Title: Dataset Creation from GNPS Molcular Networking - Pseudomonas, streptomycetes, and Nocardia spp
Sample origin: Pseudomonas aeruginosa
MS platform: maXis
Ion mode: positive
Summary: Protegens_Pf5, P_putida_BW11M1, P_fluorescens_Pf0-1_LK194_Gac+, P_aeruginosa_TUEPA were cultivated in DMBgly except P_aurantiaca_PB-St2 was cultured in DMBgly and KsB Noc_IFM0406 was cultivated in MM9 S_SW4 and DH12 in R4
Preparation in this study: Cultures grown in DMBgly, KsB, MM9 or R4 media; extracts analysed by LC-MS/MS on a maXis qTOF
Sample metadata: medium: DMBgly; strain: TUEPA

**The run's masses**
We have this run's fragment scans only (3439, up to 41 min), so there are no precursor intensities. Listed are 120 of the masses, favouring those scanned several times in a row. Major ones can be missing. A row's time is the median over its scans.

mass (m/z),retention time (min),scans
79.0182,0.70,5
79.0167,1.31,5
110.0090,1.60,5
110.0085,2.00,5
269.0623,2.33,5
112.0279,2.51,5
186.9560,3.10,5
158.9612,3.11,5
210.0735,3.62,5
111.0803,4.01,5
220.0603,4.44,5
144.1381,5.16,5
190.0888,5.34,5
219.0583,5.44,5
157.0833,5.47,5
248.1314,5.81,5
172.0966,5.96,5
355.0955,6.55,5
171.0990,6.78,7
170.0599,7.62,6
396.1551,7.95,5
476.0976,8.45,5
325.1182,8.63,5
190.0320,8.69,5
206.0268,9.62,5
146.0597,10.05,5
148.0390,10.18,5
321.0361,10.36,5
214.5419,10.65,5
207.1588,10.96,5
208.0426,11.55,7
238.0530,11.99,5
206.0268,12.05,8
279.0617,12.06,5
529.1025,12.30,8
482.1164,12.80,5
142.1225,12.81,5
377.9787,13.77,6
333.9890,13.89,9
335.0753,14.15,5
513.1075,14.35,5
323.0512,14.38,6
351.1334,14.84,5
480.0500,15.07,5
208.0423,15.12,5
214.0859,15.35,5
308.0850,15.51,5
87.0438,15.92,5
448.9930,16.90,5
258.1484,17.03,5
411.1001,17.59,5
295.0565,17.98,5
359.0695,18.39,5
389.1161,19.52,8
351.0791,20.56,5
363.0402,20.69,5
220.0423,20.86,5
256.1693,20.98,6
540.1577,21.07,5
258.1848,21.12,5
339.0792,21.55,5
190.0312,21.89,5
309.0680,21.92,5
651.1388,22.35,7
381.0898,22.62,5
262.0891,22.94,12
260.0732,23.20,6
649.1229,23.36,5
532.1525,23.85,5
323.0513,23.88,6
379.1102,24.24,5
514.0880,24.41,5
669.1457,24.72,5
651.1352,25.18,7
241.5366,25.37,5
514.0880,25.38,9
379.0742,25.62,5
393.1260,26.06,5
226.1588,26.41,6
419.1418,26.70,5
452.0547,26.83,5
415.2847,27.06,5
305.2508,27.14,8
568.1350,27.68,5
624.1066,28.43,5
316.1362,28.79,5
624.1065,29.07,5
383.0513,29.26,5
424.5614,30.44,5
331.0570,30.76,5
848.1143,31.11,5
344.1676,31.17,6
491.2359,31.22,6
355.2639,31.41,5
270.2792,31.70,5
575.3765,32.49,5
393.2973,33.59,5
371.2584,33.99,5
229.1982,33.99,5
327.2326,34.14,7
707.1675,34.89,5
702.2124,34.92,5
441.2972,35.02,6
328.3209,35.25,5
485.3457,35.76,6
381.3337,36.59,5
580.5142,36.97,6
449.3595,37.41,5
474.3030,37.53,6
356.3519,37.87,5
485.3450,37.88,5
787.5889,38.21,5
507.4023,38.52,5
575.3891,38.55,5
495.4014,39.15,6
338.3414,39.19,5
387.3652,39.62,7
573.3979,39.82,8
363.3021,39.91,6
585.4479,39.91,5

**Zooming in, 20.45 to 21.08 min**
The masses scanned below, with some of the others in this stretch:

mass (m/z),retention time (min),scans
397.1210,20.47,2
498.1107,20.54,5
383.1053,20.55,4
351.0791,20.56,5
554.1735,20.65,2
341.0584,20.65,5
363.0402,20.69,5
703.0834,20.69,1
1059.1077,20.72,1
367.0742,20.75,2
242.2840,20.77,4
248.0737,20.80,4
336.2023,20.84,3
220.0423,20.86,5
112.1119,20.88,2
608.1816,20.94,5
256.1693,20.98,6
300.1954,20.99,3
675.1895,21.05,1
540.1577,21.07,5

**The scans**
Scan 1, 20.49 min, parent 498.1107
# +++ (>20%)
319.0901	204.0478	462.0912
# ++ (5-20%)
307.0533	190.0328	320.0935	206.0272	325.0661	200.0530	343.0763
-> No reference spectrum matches. Candidate ion formulas, none certain: C27H20N3O5S+ 0.16. Losses from the precursor: 2 H2O to 462.0912.

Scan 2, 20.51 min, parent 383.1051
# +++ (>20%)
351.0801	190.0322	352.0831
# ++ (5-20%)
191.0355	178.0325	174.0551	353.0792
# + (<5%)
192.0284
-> Tentative composition C20H19N2O4S+. Estimated probability 0.51.
Peaks:
  174.0551 C10H8NO2+
  178.0325 C9H8NOS+
  351.0801 C19H15N2O3S+ (loss of CH4O)

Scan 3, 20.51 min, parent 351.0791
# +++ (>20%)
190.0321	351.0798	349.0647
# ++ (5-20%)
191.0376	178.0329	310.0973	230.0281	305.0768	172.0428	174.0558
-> Ion C19H15N2O3S+, likely [M+H]+ of C19H14N2O3S; structure open. Estimated probability 0.91.
Peaks:
  174.0558 C10H8NO2+
  178.0329 C9H8NOS+
  230.0281 C12H8NO2S+
  351.0798 C19H15N2O3S+ (precursor)

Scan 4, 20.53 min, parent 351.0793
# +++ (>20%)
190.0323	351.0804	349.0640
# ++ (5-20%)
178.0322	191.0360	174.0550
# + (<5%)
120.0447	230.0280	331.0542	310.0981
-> Ion C19H15N2O3S+, likely [M+H]+ of C19H14N2O3S; structure open. Estimated probability 0.92.
Peaks:
  120.0447 C7H6NO+
  174.0550 C10H8NO2+
  178.0322 C9H8NOS+
  230.0280 C12H8NO2S+
  351.0804 C19H15N2O3S+ (precursor)

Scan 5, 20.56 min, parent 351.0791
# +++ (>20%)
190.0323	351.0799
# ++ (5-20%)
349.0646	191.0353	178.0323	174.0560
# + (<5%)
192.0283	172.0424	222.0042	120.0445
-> Ion C19H15N2O3S+, likely [M+H]+ of C19H14N2O3S; structure open. Estimated probability 0.93.
Peaks:
  174.0560 C10H8NO2+
  178.0323 C9H8NOS+
  351.0799 C19H15N2O3S+ (precursor)

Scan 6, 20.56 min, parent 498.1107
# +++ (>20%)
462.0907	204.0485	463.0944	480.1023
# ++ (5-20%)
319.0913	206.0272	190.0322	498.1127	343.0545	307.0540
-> C16H17FN9O9+ fits the precursor's mass; [M+H]+ of C16H16FN9O9. Structure not assigned.
Peaks:
  462.0907 C16H13FN9O7+ (loss of 2 H2O)
  480.1023 C16H15FN9O8+ (loss of H2O)
  498.1127 C16H17FN9O9+ (precursor)

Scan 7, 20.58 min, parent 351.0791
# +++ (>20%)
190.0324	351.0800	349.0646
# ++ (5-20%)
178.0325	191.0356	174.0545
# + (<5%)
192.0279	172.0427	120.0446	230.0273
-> Ion C19H15N2O3S+, likely [M+H]+ of C19H14N2O3S; structure open. Estimated probability 0.94.
Peaks:
  174.0545 C10H8NO2+
  178.0325 C9H8NOS+
  351.0800 C19H15N2O3S+ (precursor)

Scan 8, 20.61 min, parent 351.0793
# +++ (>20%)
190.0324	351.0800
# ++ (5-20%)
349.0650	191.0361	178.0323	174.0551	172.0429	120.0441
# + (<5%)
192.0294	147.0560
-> Ion C19H15N2O3S+, likely [M+H]+ of C19H14N2O3S; structure open. Estimated probability 0.94.
Peaks:
  120.0441 C7H6NO+
  174.0551 C10H8NO2+
  178.0323 C9H8NOS+
  351.0800 C19H15N2O3S+ (precursor)

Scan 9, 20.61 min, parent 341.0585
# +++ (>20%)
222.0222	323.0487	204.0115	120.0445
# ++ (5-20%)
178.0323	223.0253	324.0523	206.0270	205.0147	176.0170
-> Ion C17H13N2O4S+, likely [M+H]+ of C17H12N2O4S; structure open. Estimated probability 0.91.
Peaks:
  120.0445 C7H6NO+
  176.0170 C9H6NOS+
  178.0323 C9H8NOS+
  204.0115 C10H6NO2S+
  206.0270 C10H8NO2S+
  222.0222 C10H8NO3S+
  323.0487 C17H11N2O3S+ (loss of H2O)

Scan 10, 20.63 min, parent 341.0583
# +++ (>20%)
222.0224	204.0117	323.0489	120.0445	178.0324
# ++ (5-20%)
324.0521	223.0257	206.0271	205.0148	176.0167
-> Ion C17H13N2O4S+, likely [M+H]+ of C17H12N2O4S; structure open. Estimated probability 0.91.
Peaks:
  120.0445 C7H6NO+
  176.0167 C9H6NOS+
  178.0324 C9H8NOS+
  204.0117 C10H6NO2S+
  206.0271 C10H8NO2S+
  222.0224 C10H8NO3S+
  323.0489 C17H11N2O3S+ (loss of H2O)

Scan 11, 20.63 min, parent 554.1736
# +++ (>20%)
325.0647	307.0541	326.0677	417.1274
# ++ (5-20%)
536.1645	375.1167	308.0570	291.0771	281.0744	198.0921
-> Ion C31H28N3O5S+, likely [M+H]+ of C31H27N3O5S; structure open. Estimated probability 0.96.
Peaks:
  198.0921 C13H12NO+
  281.0744 C16H13N2OS+
  291.0771 C17H11N2O3+
  307.0541 C17H11N2O2S+
  417.1274 C24H21N2O3S+
  536.1645 C31H26N3O4S+ (loss of H2O)

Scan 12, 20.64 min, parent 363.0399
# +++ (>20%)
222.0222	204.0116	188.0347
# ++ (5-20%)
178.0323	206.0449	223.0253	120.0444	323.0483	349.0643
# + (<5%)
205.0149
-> Ion C17H12N2NaO4S+, likely [M+Na]+ of C17H12N2O4S; structure open. Estimated probability 0.85. Class: Benzene and substituted derivatives. Another ion of the same compound would help confirm this.
Peaks:
  120.0444 C7H6NO+
  178.0323 C9H8NOS+
  204.0116 C10H6NO2S+
  206.0449 C10H8NO4+
  222.0222 C10H8NO3S+
  323.0483 C17H11N2O3S+ (loss of HNaO)

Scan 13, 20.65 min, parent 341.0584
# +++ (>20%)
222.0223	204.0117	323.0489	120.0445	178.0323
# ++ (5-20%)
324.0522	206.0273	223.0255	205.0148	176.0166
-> Ion C17H13N2O4S+, likely [M+H]+ of C17H12N2O4S; structure open. Estimated probability 0.91.
Peaks:
  120.0445 C7H6NO+
  176.0166 C9H6NOS+
  178.0323 C9H8NOS+
  204.0117 C10H6NO2S+
  206.0273 C10H8NO2S+
  222.0223 C10H8NO3S+
  323.0489 C17H11N2O3S+ (loss of H2O)

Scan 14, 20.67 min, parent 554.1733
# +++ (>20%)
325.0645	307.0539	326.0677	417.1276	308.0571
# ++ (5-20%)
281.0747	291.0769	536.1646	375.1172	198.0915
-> Ion C31H28N3O5S+, likely [M+H]+ of C31H27N3O5S; structure open. Estimated probability 0.96.
Peaks:
  281.0747 C16H13N2OS+
  291.0769 C17H11N2O3+
  307.0539 C17H11N2O2S+
  417.1276 C24H21N2O3S+
  536.1646 C31H26N3O4S+ (loss of H2O)

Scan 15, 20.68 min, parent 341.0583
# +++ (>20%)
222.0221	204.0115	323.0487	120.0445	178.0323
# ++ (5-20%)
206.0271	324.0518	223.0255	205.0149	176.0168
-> Ion C17H13N2O4S+, likely [M+H]+ of C17H12N2O4S; structure open. Estimated probability 0.91.
Peaks:
  120.0445 C7H6NO+
  176.0168 C9H6NOS+
  178.0323 C9H8NOS+
  204.0115 C10H6NO2S+
  206.0271 C10H8NO2S+
  222.0221 C10H8NO3S+
  323.0487 C17H11N2O3S+ (loss of H2O)

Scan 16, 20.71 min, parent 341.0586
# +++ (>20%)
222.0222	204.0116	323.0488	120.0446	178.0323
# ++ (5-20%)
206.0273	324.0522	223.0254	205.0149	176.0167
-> Ion C17H13N2O4S+, likely [M+H]+ of C17H12N2O4S; structure open. Estimated probability 0.91. Class: Benzene and substituted derivatives.
Peaks:
  120.0446 C7H6NO+
  176.0167 C9H6NOS+
  178.0323 C9H8NOS+
  204.0116 C10H6NO2S+
  206.0273 C10H8NO2S+
  222.0222 C10H8NO3S+
  323.0488 C17H11N2O3S+ (loss of H2O)

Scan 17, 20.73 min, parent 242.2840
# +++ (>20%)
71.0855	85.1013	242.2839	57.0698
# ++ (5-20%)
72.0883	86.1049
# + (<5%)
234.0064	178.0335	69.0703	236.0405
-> Ion formula C16H36N+; adduct and structure open. Estimated probability 1.00.
Peaks:
  57.0698 C4H9+
  69.0703 C5H9+
  71.0855 C5H11+
  85.1013 C6H13+
  242.2839 C16H36N+ (precursor)

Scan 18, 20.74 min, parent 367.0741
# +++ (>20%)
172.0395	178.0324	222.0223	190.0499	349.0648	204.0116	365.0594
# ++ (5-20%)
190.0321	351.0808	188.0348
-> Ion C19H15N2O4S+, likely [M+H]+ of C19H14N2O4S; structure open. Estimated probability 0.96.
Peaks:
  172.0395 C10H6NO2+
  178.0324 C9H8NOS+
  188.0348 C10H6NO3+
  190.0499 C10H8NO3+
  204.0116 C10H6NO2S+
  222.0223 C10H8NO3S+
  349.0648 C19H13N2O3S+ (loss of H2O)

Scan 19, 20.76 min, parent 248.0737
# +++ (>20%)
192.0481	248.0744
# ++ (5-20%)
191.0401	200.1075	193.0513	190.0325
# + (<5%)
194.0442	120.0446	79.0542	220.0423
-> Ion C13H14NO2S+, likely [M+H]+ of C13H13NO2S; structure open. Estimated probability 0.93.
Peaks:
  191.0401 C10H9NOS+•
  192.0481 C10H10NOS+ (loss of C3H4O)
  200.1075 C13H14NO+ (loss of OS)
  248.0744 C13H14NO2S+ (precursor)

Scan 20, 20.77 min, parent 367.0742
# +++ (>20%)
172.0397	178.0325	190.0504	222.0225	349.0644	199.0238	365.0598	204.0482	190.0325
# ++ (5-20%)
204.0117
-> Ion C19H15N2O4S+, likely [M+H]+ of C19H14N2O4S; structure open. Estimated probability 0.96.
Peaks:
  172.0397 C10H6NO2+
  178.0325 C9H8NOS+
  190.0504 C10H8NO3+
  204.0117 C10H6NO2S+
  204.0482 C11H10NOS+
  222.0225 C10H8NO3S+
  349.0644 C19H13N2O3S+ (loss of H2O)

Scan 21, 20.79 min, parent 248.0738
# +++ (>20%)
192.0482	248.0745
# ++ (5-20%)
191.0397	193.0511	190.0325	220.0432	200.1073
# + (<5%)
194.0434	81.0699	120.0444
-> Ion C13H14NO2S+, likely [M+H]+ of C13H13NO2S; structure open. Estimated probability 0.93.
Peaks:
  191.0397 C10H9NOS+•
  192.0482 C10H10NOS+ (loss of C3H4O)
  200.1073 C13H14NO+ (loss of OS)
  220.0432 C11H10NO2S+ (loss of C2H4)
  248.0745 C13H14NO2S+ (precursor)

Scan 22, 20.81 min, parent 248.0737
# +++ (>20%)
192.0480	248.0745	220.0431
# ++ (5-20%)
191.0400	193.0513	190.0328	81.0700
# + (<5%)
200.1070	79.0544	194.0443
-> Ion C13H14NO2S+, likely [M+H]+ of C13H13NO2S; structure open. Estimated probability 0.93.
Peaks:
  81.0700 C6H9+
  191.0400 C10H9NOS+•
  192.0480 C10H10NOS+ (loss of C3H4O)
  220.0431 C11H10NO2S+ (loss of C2H4)
  248.0745 C13H14NO2S+ (precursor)

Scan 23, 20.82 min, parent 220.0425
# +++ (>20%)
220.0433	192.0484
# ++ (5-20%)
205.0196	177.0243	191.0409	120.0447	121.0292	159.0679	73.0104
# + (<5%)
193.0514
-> Ion formula C11H10NO2S+; adduct and structure open. Estimated probability 0.99.
Peaks:
  73.0104 C3H5S+
  120.0447 C7H6NO+ (loss of C4H4OS)
  121.0292 C7H5O2+ (loss of C4H5NS)
  159.0679 C10H9NO+•
  177.0243 C9H7NOS+•
  191.0409 C10H9NOS+•
  192.0484 C10H10NOS+ (loss of CO)
  205.0196 C10H7NO2S+•
  220.0433 C11H10NO2S+ (precursor)

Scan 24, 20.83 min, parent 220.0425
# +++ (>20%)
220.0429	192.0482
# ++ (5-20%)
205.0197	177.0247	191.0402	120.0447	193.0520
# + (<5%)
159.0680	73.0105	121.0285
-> Ion formula C11H10NO2S+; adduct and structure open. Estimated probability 0.99.
Peaks:
  73.0105 C3H5S+
  120.0447 C7H6NO+ (loss of C4H4OS)
  121.0285 C7H5O2+ (loss of C4H5NS)
  159.0680 C10H9NO+•
  177.0247 C9H7NOS+•
  191.0402 C10H9NOS+•
  192.0482 C10H10NOS+ (loss of CO)
  205.0197 C10H7NO2S+•
  220.0429 C11H10NO2S+ (precursor)

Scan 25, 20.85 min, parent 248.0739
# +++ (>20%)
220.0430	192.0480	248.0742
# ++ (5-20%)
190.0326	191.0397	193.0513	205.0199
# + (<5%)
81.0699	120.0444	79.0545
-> Ion C13H14NO2S+, likely [M+H]+ of C13H13NO2S; structure open. Estimated probability 0.92.
Peaks:
  81.0699 C6H9+
  191.0397 C10H9NOS+•
  192.0480 C10H10NOS+ (loss of C3H4O)
  220.0430 C11H10NO2S+ (loss of C2H4)
  248.0742 C13H14NO2S+ (precursor)

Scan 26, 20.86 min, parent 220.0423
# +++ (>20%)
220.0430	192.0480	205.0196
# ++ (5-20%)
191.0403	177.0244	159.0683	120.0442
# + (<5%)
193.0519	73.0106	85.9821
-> Ion formula C11H10NO2S+; adduct and structure open. Estimated probability 0.99.
Peaks:
  73.0106 C3H5S+
  120.0442 C7H6NO+ (loss of C4H4OS)
  159.0683 C10H9NO+•
  177.0244 C9H7NOS+•
  191.0403 C10H9NOS+•
  192.0480 C10H10NOS+ (loss of CO)
  205.0196 C10H7NO2S+•
  220.0430 C11H10NO2S+ (precursor)

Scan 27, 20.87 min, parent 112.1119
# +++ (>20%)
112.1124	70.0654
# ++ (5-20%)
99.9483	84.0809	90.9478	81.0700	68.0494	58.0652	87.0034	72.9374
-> Ion C7H14N+, likely [M+H]+ of C7H13N; structure open. Estimated probability 0.76.
Peaks:
  58.0652 C3H8N+ (loss of C4H6)
  68.0494 C4H6N+ (loss of C3H8)
  70.0654 C4H8N+ (loss of C3H6)
  81.0700 C6H9+ (loss of CH5N)
  84.0809 C5H10N+ (loss of C2H4)
  112.1124 C7H14N+ (precursor)

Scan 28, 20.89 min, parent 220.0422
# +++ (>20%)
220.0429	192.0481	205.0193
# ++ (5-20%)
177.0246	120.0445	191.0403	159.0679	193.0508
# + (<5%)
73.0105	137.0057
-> Ion formula C11H10NO2S+; adduct and structure open. Estimated probability 0.99.
Peaks:
  73.0105 C3H5S+
  120.0445 C7H6NO+ (loss of C4H4OS)
  137.0057 C7H5OS+ (loss of C4H5NO)
  159.0679 C10H9NO+•
  177.0246 C9H7NOS+•
  191.0403 C10H9NOS+•
  192.0481 C10H10NOS+ (loss of CO)
  205.0193 C10H7NO2S+•
  220.0429 C11H10NO2S+ (precursor)

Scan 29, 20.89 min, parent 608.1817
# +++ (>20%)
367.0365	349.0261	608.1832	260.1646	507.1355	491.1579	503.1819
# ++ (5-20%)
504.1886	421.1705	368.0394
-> Ion C24H25F3N9O7+; neutral C24H24F3N9O7, RDBE 16; structure open.
Peaks:
  491.1579 C23H20FN8O4+
  504.1886 C21H25FN8O6+•
  608.1832 C24H25F3N9O7+ (precursor)

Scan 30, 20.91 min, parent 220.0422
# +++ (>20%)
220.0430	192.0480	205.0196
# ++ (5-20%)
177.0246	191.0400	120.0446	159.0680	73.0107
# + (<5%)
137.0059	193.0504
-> Ion formula C11H10NO2S+; adduct and structure open. Estimated probability 0.99.
Peaks:
  73.0107 C3H5S+
  120.0446 C7H6NO+ (loss of C4H4OS)
  137.0059 C7H5OS+ (loss of C4H5NO)
  159.0680 C10H9NO+•
  177.0246 C9H7NOS+•
  191.0400 C10H9NOS+•
  192.0480 C10H10NOS+ (loss of CO)
  205.0196 C10H7NO2S+•
  220.0430 C11H10NO2S+ (precursor)

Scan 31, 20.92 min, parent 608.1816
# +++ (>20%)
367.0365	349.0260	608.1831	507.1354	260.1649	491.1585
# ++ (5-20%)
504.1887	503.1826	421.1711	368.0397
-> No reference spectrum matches. Candidate ion formulas, none certain: C32H31N3NaO6S+ 0.16.

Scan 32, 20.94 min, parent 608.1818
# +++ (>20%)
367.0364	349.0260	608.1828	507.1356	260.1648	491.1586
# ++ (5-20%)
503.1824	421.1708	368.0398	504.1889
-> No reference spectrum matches. Candidate ion formulas, none certain: C28H35ClN3O8S+ 0.08.

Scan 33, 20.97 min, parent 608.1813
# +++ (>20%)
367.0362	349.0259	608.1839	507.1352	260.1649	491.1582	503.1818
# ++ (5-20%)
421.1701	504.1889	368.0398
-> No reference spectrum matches. Candidate ion formulas, none certain: C32H31N3NaO6S+ 0.14.

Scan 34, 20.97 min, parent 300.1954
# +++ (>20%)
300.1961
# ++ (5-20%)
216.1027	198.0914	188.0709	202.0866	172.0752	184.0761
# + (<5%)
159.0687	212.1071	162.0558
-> Ion C19H26NO2+, likely [M+H]+ of C19H25NO2; structure open. Estimated probability 0.98. Class: Quinolines and derivatives.
Peaks:
  159.0687 C10H9NO+•
  162.0558 C9H8NO2+
  172.0752 C11H10NO+
  184.0761 C12H10NO+
  188.0709 C11H10NO2+
  198.0914 C13H12NO+
  202.0866 C12H12NO2+ (loss of C7H14)
  212.1071 C14H14NO+ (loss of C5H12O)
  216.1027 C13H14NO2+ (loss of C6H12)
  300.1961 C19H26NO2+ (precursor)
Chance of each structure for C19H25NO2 [M+H]+:
  1-hydroxy-3-methyl-2-[(E)-non-2-enyl]quinolin-4-one, CCCCCCC=CCc1c(C)c(=O)c2ccccc2n1O 0.22
  something else 0.78

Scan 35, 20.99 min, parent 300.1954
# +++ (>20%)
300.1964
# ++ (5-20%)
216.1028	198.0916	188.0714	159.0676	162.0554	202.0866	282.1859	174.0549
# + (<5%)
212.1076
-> Ion C19H26NO2+; neutral C19H25NO2, RDBE 8; structure open.
Peaks:
  159.0676 C10H9NO+•
  162.0554 C9H8NO2+
  174.0549 C10H8NO2+
  188.0714 C11H10NO2+
  198.0916 C13H12NO+
  202.0866 C12H12NO2+ (loss of C7H14)
  212.1076 C14H14NO+ (loss of C5H12O)
  216.1028 C13H14NO2+ (loss of C6H12)
  282.1859 C19H24NO+ (loss of H2O)
  300.1964 C19H26NO2+ (precursor)

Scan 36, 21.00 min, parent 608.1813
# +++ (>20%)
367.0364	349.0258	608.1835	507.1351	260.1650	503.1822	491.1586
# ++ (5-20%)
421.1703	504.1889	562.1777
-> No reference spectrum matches. Candidate ion formulas, none certain: C32H31N3NaO6S+ 0.14. Losses from the precursor: CH2O2 to 562.1777.

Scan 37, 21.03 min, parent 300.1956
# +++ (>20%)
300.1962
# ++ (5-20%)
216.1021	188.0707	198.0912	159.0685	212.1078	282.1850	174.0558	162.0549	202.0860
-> Ion C19H26NO2+, likely [M+H]+ of C19H25NO2; structure open. Estimated probability 0.98. Class: Quinolines and derivatives.
Peaks:
  159.0685 C10H9NO+•
  162.0549 C9H8NO2+
  174.0558 C10H8NO2+
  188.0707 C11H10NO2+
  198.0912 C13H12NO+
  202.0860 C12H12NO2+ (loss of C7H14)
  212.1078 C14H14NO+ (loss of C5H12O)
  216.1021 C13H14NO2+ (loss of C6H12)
  282.1850 C19H24NO+ (loss of H2O)
  300.1962 C19H26NO2+ (precursor)
Chance of each structure for C19H25NO2 [M+H]+:
  1-hydroxy-3-methyl-2-[(E)-non-2-enyl]quinolin-4-one, CCCCCCC=CCc1c(C)c(=O)c2ccccc2n1O 0.22
  something else 0.78

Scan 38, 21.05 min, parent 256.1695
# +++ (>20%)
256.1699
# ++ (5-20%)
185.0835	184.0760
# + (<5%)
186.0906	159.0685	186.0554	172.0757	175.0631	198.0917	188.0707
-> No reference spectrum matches. Candidate ion formulas, none certain: C17H22NO+ 0.92. If right, neutral C17H21NO, [M+H]+. If C17H22NO+: fragments: 198.0917 C13H12NO+, 186.0906 C12H12NO+, 184.0760 C12H10NO+, 172.0757 C11H10NO+.

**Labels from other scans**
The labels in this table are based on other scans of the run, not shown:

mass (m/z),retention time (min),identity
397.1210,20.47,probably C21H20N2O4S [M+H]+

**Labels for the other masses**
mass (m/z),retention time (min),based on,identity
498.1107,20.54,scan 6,probably C16H16FN9O9 [M+H]+
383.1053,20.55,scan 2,tentatively C20H19N2O4S+
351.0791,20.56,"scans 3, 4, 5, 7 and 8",probably C19H14N2O3S [M+H]+
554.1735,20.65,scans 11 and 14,probably C31H27N3O5S [M+H]+
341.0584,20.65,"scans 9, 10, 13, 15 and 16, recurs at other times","probably C17H12N2O4S [M+H]+ (perhaps background, or a peak's tail)"
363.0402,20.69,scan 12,probably C17H12N2O4S [M+Na]+
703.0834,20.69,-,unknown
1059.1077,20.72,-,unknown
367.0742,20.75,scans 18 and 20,probably C19H14N2O4S [M+H]+
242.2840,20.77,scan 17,C16H36N+
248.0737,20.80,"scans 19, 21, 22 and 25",probably C13H13NO2S [M+H]+
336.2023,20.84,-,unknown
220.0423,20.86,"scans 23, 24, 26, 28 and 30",C11H10NO2S+
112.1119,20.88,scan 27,probably C7H13N [M+H]+
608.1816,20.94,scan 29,C24H25F3N9O7+
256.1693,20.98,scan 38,unknown
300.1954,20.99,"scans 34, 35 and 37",probably C19H25NO2 [M+H]+
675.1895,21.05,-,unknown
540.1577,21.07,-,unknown